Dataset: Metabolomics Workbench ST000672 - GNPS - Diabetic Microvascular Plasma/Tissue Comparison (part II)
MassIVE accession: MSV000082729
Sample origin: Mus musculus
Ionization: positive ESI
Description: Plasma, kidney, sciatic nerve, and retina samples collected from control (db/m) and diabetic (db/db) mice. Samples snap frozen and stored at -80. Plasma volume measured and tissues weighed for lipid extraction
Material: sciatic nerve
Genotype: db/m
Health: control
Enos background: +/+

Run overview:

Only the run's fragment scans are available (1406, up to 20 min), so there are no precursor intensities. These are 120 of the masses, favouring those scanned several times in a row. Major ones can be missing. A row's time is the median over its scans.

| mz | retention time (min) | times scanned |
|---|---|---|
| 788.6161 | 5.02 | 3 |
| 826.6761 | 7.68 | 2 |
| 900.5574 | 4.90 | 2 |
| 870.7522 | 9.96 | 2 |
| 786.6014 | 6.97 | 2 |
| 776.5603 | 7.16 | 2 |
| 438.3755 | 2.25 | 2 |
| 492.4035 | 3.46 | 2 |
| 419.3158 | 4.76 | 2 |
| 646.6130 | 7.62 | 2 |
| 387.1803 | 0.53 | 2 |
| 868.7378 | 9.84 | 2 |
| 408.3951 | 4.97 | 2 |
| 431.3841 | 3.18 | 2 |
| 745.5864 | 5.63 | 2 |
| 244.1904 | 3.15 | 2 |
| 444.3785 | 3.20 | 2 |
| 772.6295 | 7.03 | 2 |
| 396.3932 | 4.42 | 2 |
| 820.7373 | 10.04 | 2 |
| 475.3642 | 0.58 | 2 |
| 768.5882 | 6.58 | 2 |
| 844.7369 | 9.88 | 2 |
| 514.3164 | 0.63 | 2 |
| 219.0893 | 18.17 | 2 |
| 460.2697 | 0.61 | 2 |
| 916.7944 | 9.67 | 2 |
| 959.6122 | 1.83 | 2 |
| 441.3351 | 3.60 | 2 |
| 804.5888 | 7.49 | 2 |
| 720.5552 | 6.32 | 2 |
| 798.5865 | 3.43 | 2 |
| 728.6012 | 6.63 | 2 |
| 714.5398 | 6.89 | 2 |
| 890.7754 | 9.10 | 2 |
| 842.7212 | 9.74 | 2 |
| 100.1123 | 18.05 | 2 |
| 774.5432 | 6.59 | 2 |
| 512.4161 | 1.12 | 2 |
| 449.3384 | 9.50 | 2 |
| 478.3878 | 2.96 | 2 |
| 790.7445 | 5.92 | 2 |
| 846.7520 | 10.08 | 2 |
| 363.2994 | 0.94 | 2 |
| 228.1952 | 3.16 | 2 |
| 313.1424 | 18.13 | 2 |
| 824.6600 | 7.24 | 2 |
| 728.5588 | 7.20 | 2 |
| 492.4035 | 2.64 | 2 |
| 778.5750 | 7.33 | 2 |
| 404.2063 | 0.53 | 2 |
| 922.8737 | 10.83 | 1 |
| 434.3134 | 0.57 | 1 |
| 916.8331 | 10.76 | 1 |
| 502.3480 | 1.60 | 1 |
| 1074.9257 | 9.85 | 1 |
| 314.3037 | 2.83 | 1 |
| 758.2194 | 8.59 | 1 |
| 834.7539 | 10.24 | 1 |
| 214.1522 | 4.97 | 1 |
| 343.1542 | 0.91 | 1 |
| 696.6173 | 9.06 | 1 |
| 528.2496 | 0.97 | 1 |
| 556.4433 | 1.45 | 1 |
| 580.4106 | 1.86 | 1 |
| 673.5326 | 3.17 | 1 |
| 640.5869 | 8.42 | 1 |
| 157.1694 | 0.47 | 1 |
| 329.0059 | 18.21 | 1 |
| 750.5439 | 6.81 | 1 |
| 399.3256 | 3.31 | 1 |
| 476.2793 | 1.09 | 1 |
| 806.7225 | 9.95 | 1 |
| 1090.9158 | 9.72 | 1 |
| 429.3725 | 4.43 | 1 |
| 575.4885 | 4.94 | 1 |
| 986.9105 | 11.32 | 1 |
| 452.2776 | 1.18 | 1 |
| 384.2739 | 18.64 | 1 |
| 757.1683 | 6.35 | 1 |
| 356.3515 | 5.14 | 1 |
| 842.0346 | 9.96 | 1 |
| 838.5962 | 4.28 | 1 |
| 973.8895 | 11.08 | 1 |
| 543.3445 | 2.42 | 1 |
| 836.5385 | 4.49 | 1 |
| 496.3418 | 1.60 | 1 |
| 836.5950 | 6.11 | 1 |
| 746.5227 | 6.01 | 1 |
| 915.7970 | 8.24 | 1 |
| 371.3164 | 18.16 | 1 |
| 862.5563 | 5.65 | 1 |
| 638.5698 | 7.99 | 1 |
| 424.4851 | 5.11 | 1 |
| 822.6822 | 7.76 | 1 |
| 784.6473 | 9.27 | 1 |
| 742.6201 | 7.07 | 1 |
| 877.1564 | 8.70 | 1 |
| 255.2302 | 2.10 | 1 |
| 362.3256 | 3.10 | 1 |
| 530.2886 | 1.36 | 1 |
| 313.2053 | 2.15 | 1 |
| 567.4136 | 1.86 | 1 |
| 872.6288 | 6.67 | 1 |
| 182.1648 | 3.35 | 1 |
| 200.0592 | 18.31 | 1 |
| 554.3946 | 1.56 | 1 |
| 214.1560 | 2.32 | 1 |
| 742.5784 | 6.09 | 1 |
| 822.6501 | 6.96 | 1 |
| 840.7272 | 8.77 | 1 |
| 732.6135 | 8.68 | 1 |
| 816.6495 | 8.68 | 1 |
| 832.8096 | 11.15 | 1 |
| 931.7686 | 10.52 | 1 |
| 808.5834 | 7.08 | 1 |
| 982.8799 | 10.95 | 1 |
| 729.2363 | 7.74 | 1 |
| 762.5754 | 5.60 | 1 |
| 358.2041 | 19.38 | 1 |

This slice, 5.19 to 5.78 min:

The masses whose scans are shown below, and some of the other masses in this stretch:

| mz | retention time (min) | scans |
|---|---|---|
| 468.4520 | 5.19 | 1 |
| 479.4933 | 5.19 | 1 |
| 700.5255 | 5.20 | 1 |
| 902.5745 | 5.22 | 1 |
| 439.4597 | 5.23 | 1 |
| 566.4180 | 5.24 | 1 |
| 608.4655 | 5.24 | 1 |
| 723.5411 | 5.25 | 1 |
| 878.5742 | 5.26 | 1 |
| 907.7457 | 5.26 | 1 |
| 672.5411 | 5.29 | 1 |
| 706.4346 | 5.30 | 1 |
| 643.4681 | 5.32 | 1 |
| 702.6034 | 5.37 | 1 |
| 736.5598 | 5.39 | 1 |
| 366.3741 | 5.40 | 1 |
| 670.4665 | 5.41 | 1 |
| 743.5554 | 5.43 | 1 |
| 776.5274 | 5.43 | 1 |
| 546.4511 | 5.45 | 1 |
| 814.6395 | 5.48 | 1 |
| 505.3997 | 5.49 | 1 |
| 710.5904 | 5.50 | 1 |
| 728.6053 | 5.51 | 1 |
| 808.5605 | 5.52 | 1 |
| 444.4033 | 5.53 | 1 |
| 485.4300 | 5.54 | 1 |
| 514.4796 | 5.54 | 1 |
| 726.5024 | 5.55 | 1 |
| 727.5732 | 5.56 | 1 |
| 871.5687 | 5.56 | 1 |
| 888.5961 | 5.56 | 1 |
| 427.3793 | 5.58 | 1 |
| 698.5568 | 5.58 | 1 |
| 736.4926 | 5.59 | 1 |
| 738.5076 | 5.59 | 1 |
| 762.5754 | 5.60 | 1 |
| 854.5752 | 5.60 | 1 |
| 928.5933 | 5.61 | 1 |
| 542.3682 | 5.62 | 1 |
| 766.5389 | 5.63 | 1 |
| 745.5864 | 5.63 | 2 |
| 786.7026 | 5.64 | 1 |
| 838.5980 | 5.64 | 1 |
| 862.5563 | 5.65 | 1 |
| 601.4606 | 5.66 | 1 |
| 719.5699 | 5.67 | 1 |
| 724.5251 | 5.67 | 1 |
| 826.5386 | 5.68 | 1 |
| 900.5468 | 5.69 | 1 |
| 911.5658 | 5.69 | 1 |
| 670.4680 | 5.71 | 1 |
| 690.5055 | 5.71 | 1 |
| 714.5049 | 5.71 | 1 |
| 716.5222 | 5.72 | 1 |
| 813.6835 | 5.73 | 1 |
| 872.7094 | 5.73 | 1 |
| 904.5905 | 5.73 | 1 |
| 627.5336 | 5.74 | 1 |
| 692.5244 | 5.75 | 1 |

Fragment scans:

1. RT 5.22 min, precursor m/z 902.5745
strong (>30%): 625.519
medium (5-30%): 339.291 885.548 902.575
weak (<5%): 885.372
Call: C47H85NO13P+; most likely C47H81O13P as [M+NH4]+. No structure assigned. (p = 1.00). Likely class: Glycerophospholipids.
Assigned peaks: 902.575 = C47H85NO13P+ precursor | 885.548 = C47H82O13P+ (loss of NH3) | 339.291 = C21H39O3+

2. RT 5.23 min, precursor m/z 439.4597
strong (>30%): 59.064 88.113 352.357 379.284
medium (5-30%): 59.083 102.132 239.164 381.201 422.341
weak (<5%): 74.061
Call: C28H59N2O+; most likely C28H59N2O as [M]+. No structure assigned. (p = 0.72).
Assigned peaks: 352.357 = C23H46NO+ (loss of C5H13N) | 88.113 = C5H14N+
Structure candidates for C28H59N2O [M]+, most likely first: CCCCCCCCCCCCCCCCCCCCCC(=O)NC[N+](C)(C)CCC (in silico) (0.14) | other (0.86)

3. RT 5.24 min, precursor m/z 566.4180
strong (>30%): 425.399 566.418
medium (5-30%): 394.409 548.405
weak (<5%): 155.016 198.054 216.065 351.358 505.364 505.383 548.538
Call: LPE 24:0, C29H60NO7P, [M+H]+; lysophosphatidylethanolamine by its class-specific fragments. The spectrum gives chain length, not branching or attachment site.
Assigned peaks: 566.418 = C29H61NO7P+ precursor | 548.405 = C29H59NO6P+ (loss of H2O) | 505.364 = C27H54O6P+ (loss of C2H7NO) | 425.399 = C27H53O3+

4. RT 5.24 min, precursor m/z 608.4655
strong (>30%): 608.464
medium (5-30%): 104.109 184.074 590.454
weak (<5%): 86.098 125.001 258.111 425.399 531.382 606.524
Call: lysophosphatidylcholine; LPC 24:0; C32H66NO7P; [M+H]+.
Assigned peaks: 608.464 = C32H67NO7P+ precursor | 590.454 = C32H65NO6P+ (loss of H2O) | 425.399 = C27H53O3+ | 258.111 = C8H21NO6P+ | 184.074 = C5H15NO4P+ | 125.001 = C2H6O4P+

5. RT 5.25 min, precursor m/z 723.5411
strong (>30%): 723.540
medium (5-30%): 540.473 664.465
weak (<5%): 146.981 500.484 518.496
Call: A weak lead: SM 34:2;O2, C39H77N2O6P, [M+Na]+. (p = 0.55).
Assigned peaks: 723.540 = C39H77N2NaO6P+ precursor | 664.465 = C36H68NNaO6P+ (loss of C3H9N)

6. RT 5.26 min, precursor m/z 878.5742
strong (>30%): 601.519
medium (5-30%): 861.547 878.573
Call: C45H85NO13P+; most likely C45H81O13P as [M+NH4]+. No structure assigned. (p = 0.95). Likely class: Glycerophospholipids.
Assigned peaks: 878.573 = C45H85NO13P+ precursor | 861.547 = C45H82O13P+ (loss of NH3) | 601.519 = C39H69O4+

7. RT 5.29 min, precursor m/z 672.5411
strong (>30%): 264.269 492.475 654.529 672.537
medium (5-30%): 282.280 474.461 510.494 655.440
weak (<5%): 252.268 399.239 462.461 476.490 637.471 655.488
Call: Fragments are those of a hexosylceramide. Mass fits HexCer 18:1;O2/14:0, C38H73NO8, as [M+H]+.
Assigned peaks: 672.537 = C38H74NO8+ precursor | 654.529 = C38H72NO7+ (loss of H2O) | 282.280 = C18H36NO+ | 264.269 = C18H34N+

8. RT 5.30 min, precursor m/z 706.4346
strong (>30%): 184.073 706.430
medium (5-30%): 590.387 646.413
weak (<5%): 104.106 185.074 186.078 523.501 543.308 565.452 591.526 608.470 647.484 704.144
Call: Mass differences fit C2H4O2 to 646.413. Small ions: 104.106 C5H14NO+.

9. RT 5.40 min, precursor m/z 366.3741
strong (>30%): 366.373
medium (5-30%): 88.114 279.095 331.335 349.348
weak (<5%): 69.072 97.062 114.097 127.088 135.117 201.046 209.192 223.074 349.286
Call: Mass differences fit NH3 to 349.348. Small ions: 135.117 C10H15+, 127.088 C6H11N2O+.

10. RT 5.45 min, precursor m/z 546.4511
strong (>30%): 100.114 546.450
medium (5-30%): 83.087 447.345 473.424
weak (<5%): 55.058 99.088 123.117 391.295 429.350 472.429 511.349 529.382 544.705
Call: Best ion formula, uncertain: C34H60NO4+. A better scan would help confirm this.

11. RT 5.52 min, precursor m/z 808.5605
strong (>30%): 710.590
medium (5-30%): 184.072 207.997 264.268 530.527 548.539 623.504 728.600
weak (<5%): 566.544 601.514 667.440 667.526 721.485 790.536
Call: C42H82NO11S+; most likely C42H81NO11S as [M+H]+. No structure assigned. (p = 0.96). Likely class: Sphingolipids.
Assigned peaks: 728.600 = C42H82NO8+ (loss of SO3) | 710.590 = C42H80NO7+ (loss of H2O4S) | 548.539 = C36H70NO2+ | 530.527 = C36H68NO+ | 264.268 = C18H34N+
Structure candidates for C42H81NO11S [M+H]+, most likely first: CCCCCCCCCCCCCC=CC(O)C(COC1OC(CO)C(OS(=O)(=O)O)C(O)C1O)NC(=O)CCCCCCCCCCCCCCCCC (0.23) | CCCCCC=CC(O)C(COC1OC(CO)C(O)C(OSOOO)C1O)NC(=O)CCCCCCCCCCCCCCCCCCCCCCCCC (0.04) | other (0.73)

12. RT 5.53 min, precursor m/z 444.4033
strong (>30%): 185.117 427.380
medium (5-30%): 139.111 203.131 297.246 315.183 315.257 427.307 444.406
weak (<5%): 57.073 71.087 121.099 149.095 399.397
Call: C26H54NO4+; most likely C26H50O4 as [M+NH4]+. No structure assigned. (p = 0.92). Likely class: Fatty Acyls. A better scan would help confirm this.
Assigned peaks: 444.406 = C26H54NO4+ precursor | 427.380 = C26H51O4+ (loss of NH3) | 185.117 = C10H17O3+ | 71.087 = C5H11+

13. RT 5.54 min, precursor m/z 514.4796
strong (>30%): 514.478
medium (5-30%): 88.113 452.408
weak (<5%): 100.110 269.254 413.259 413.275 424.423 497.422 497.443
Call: Small ions: 88.113 C5H14N+. Formula candidates: C31H64NO4+ 0.30.

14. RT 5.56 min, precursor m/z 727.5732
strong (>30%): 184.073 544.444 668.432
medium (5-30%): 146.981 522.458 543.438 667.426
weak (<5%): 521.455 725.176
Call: Ion formula C41H80N2O6P+; adduct and structure open. A better scan would help confirm this.

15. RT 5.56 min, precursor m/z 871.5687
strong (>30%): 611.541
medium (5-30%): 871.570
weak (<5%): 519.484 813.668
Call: A weak lead: LPI 38:5, C47H83O12P, [M+H]+. (p = 0.53).
Assigned peaks: 871.570 = C47H84O12P+ precursor | 611.541 = C41H71O3+

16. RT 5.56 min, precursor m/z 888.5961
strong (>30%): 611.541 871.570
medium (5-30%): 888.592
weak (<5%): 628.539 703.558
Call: Elutes with scan 15, and together they fit one molecule, C47H83O12P, as [M+H]+ there and [M+NH4]+ here. The ion is then C47H87NO12P+.
Assigned peaks: 888.592 = C47H87NO12P+ precursor | 871.570 = C47H84O12P+ (loss of NH3) | 611.541 = C41H71O3+

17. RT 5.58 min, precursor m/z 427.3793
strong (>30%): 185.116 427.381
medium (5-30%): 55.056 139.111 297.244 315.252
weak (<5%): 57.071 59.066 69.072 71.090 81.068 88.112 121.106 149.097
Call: Comes out with scan 12, and the two masses fit one molecule, C26H50O4, as [M+NH4]+ there and [M+H]+ here. That would make the ion C26H51O4+.

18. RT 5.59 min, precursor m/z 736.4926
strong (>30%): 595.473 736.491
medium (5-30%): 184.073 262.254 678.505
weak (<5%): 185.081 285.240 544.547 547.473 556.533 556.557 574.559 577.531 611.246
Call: Ion formula C41H71NO8P+; adduct and structure open. (p = 0.99). Likely class: Glycerophospholipids.
Assigned peaks: 736.491 = C41H71NO8P+ precursor | 595.473 = C39H63O4+ | 262.254 = C18H32N+ | 184.073 = C5H15NO4P+

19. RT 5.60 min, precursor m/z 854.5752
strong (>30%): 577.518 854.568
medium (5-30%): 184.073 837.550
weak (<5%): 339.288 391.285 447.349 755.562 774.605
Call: Precursor ion composition C43H85NO13P+; no structure assigned.
Assigned peaks: 854.568 = C43H85NO13P+ precursor | 837.550 = C43H82O13P+ (loss of NH3) | 577.518 = C37H69O4+ | 184.073 = C5H15NO4P+

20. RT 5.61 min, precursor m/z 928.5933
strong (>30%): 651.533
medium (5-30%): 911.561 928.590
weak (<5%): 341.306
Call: A weak lead: PI 40:6, C49H83O13P, [M+NH4]+. (p = 0.58).
Assigned peaks: 928.590 = C49H87NO13P+ precursor | 911.561 = C49H84O13P+ (loss of NH3)

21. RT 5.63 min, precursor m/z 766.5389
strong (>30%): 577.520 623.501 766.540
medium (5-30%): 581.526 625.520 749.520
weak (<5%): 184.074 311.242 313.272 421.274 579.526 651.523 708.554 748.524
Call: Best ion formula, uncertain: C43H77NO8P+. (p = 0.65).
Assigned peaks: 766.540 = C43H77NO8P+ precursor | 625.520 = C41H69O4+ | 581.526 = C40H69O2+ | 577.520 = C37H69O4+ | 184.074 = C5H15NO4P+

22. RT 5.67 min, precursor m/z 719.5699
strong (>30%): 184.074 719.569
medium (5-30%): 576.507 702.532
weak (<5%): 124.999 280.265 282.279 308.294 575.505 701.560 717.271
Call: Best ion formula, uncertain: C39H80N2O7P+. (p = 0.65).
Assigned peaks: 719.569 = C39H80N2O7P+ precursor | 701.560 = C39H78N2O6P+ (loss of H2O) | 308.294 = C20H38NO+ | 282.279 = C18H36NO+ | 184.074 = C5H15NO4P+

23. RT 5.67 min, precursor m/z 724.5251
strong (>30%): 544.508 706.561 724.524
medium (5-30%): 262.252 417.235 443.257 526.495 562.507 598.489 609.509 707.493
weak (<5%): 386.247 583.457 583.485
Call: Best ion formula, uncertain: C39H76NNaO7P+. This spectrum alone may not be enough to confirm it.

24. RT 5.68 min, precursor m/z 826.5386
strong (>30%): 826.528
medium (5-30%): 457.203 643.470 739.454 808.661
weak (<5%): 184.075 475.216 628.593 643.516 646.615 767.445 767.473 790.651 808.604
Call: Ion formula C46H78NNaO8P+; adduct and structure open. A better scan would help confirm this.

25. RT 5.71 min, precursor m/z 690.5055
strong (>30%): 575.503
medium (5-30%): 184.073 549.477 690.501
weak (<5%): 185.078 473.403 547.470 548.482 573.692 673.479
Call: Ion formula C37H73NO8P+; adduct and structure open. (p = 0.98). Likely class: Glycerophospholipids.
Assigned peaks: 690.501 = C37H73NO8P+ precursor | 673.479 = C37H70O8P+ (loss of NH3) | 184.073 = C5H15NO4P+

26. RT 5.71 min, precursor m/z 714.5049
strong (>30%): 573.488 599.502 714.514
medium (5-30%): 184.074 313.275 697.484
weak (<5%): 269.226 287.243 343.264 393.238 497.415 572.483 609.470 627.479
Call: Ion formula C39H73NO8P+; adduct and structure open. (p = 0.95). Likely class: Glycerophospholipids.
Assigned peaks: 714.514 = C39H73NO8P+ precursor | 697.484 = C39H70O8P+ (loss of NH3) | 573.488 = C37H65O4+ | 497.415 = C30H58O3P+ | 393.238 = C19H38O6P+ | 313.275 = C19H37O3+ | 184.074 = C5H15NO4P+

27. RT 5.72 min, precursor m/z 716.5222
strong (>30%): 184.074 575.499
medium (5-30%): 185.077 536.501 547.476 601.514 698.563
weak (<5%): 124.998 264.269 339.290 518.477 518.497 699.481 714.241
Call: Ion formula C39H75NO8P+; adduct and structure open. (p = 0.98). Likely class: Glycerophospholipids.
Assigned peaks: 184.074 = C5H15NO4P+

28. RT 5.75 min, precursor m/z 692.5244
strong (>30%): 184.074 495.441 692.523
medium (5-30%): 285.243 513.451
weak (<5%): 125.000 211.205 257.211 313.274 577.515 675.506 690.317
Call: phosphatidylcholine; PC 29:0; C37H74NO8P; [M+H]+.
Assigned peaks: 692.523 = C37H75NO8P+ precursor | 513.451 = C31H61O5+ | 495.441 = C31H59O4+ | 313.274 = C19H37O3+ | 285.243 = C17H33O3+ | 257.211 = C15H29O3+ | 184.074 = C5H15NO4P+

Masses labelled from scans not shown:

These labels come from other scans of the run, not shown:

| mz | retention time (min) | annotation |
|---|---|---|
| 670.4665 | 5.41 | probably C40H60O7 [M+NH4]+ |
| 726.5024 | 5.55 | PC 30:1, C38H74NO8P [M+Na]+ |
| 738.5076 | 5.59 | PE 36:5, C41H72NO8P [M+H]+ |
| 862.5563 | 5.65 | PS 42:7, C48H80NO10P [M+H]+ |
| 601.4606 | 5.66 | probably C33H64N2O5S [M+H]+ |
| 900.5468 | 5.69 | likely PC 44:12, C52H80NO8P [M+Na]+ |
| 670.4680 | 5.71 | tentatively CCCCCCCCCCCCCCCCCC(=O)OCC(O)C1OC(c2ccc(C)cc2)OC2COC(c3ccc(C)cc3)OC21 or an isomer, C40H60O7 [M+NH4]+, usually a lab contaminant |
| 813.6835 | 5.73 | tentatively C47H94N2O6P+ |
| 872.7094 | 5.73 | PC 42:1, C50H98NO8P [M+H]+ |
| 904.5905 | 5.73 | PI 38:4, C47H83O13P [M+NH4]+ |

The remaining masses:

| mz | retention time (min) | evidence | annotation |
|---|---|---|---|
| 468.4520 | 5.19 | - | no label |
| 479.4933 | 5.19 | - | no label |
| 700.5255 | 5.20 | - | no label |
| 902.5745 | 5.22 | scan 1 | probably C47H81O13P [M+NH4]+ |
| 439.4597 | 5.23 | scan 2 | probably C28H59N2O [M]+ |
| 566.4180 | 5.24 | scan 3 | LPE 24:0, C29H60NO7P [M+H]+ |
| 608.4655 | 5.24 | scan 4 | LPC 24:0, C32H66NO7P [M+H]+ |
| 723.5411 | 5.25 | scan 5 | tentatively SM 34:2;O2, C39H77N2O6P [M+Na]+ |
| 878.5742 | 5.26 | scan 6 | probably C45H81O13P [M+NH4]+ |
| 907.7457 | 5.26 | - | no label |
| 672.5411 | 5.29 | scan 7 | HexCer 18:1;O2/14:0, C38H73NO8 [M+H]+ |
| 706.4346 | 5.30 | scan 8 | no label |
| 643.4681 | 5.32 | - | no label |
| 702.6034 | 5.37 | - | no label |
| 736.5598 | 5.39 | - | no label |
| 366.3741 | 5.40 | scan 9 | no label |
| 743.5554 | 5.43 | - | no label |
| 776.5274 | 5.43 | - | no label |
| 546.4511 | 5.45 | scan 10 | tentatively C34H60NO4+ |
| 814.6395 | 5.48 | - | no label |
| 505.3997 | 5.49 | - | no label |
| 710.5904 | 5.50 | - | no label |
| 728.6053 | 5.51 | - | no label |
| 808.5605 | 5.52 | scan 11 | probably C42H81NO11S [M+H]+ |
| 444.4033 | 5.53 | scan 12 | probably C26H50O4 [M+NH4]+ |
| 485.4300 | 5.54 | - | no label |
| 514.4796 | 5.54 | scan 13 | no label |
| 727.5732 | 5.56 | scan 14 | probably C41H80N2O6P+ |
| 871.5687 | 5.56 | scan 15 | tentatively LPI 38:5, C47H83O12P [M+H]+ |
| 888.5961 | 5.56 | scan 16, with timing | probably [M+NH4]+ of the molecule that gives 871.5687 (tentatively LPI 38:5) |
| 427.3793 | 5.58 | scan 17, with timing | probably [M+H]+ of the molecule that gives 444.4033 (C26H50O4) |
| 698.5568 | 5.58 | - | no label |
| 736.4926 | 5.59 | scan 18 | C41H71NO8P+ |
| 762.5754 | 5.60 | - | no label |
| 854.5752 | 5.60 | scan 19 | C43H85NO13P+ |
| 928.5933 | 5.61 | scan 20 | tentatively PI 40:6, C49H83O13P [M+NH4]+ |
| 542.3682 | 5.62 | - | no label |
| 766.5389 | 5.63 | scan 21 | tentatively C43H77NO8P+ |
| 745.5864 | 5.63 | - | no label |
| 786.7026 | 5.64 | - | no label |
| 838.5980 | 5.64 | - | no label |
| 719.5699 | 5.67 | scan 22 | tentatively C39H80N2O7P+ |
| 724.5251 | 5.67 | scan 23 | tentatively C39H76NNaO7P+ |
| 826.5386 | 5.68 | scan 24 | probably C46H78NNaO8P+ |
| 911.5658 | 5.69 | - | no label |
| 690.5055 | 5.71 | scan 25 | C37H73NO8P+ |
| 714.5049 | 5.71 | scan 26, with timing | C39H73NO8P+, though it may just be [M+Na]+ of the molecule that gives 692.5244 (PC 29:0) |
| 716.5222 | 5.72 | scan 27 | C39H75NO8P+ |
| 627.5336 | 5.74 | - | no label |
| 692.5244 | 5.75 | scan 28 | PC 29:0, C37H74NO8P [M+H]+ |

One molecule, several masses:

- At 5.53 min, 2 masses probably come from one molecule, C26H50O4: 444.4033 [M+NH4]+ and 427.3793 [M+H]+.
- At 5.56 min, 2 masses probably come from one molecule, tentatively LPI 38:5 (C47H83O12P): 871.5687 [M+H]+ and 888.5961 [M+NH4]+.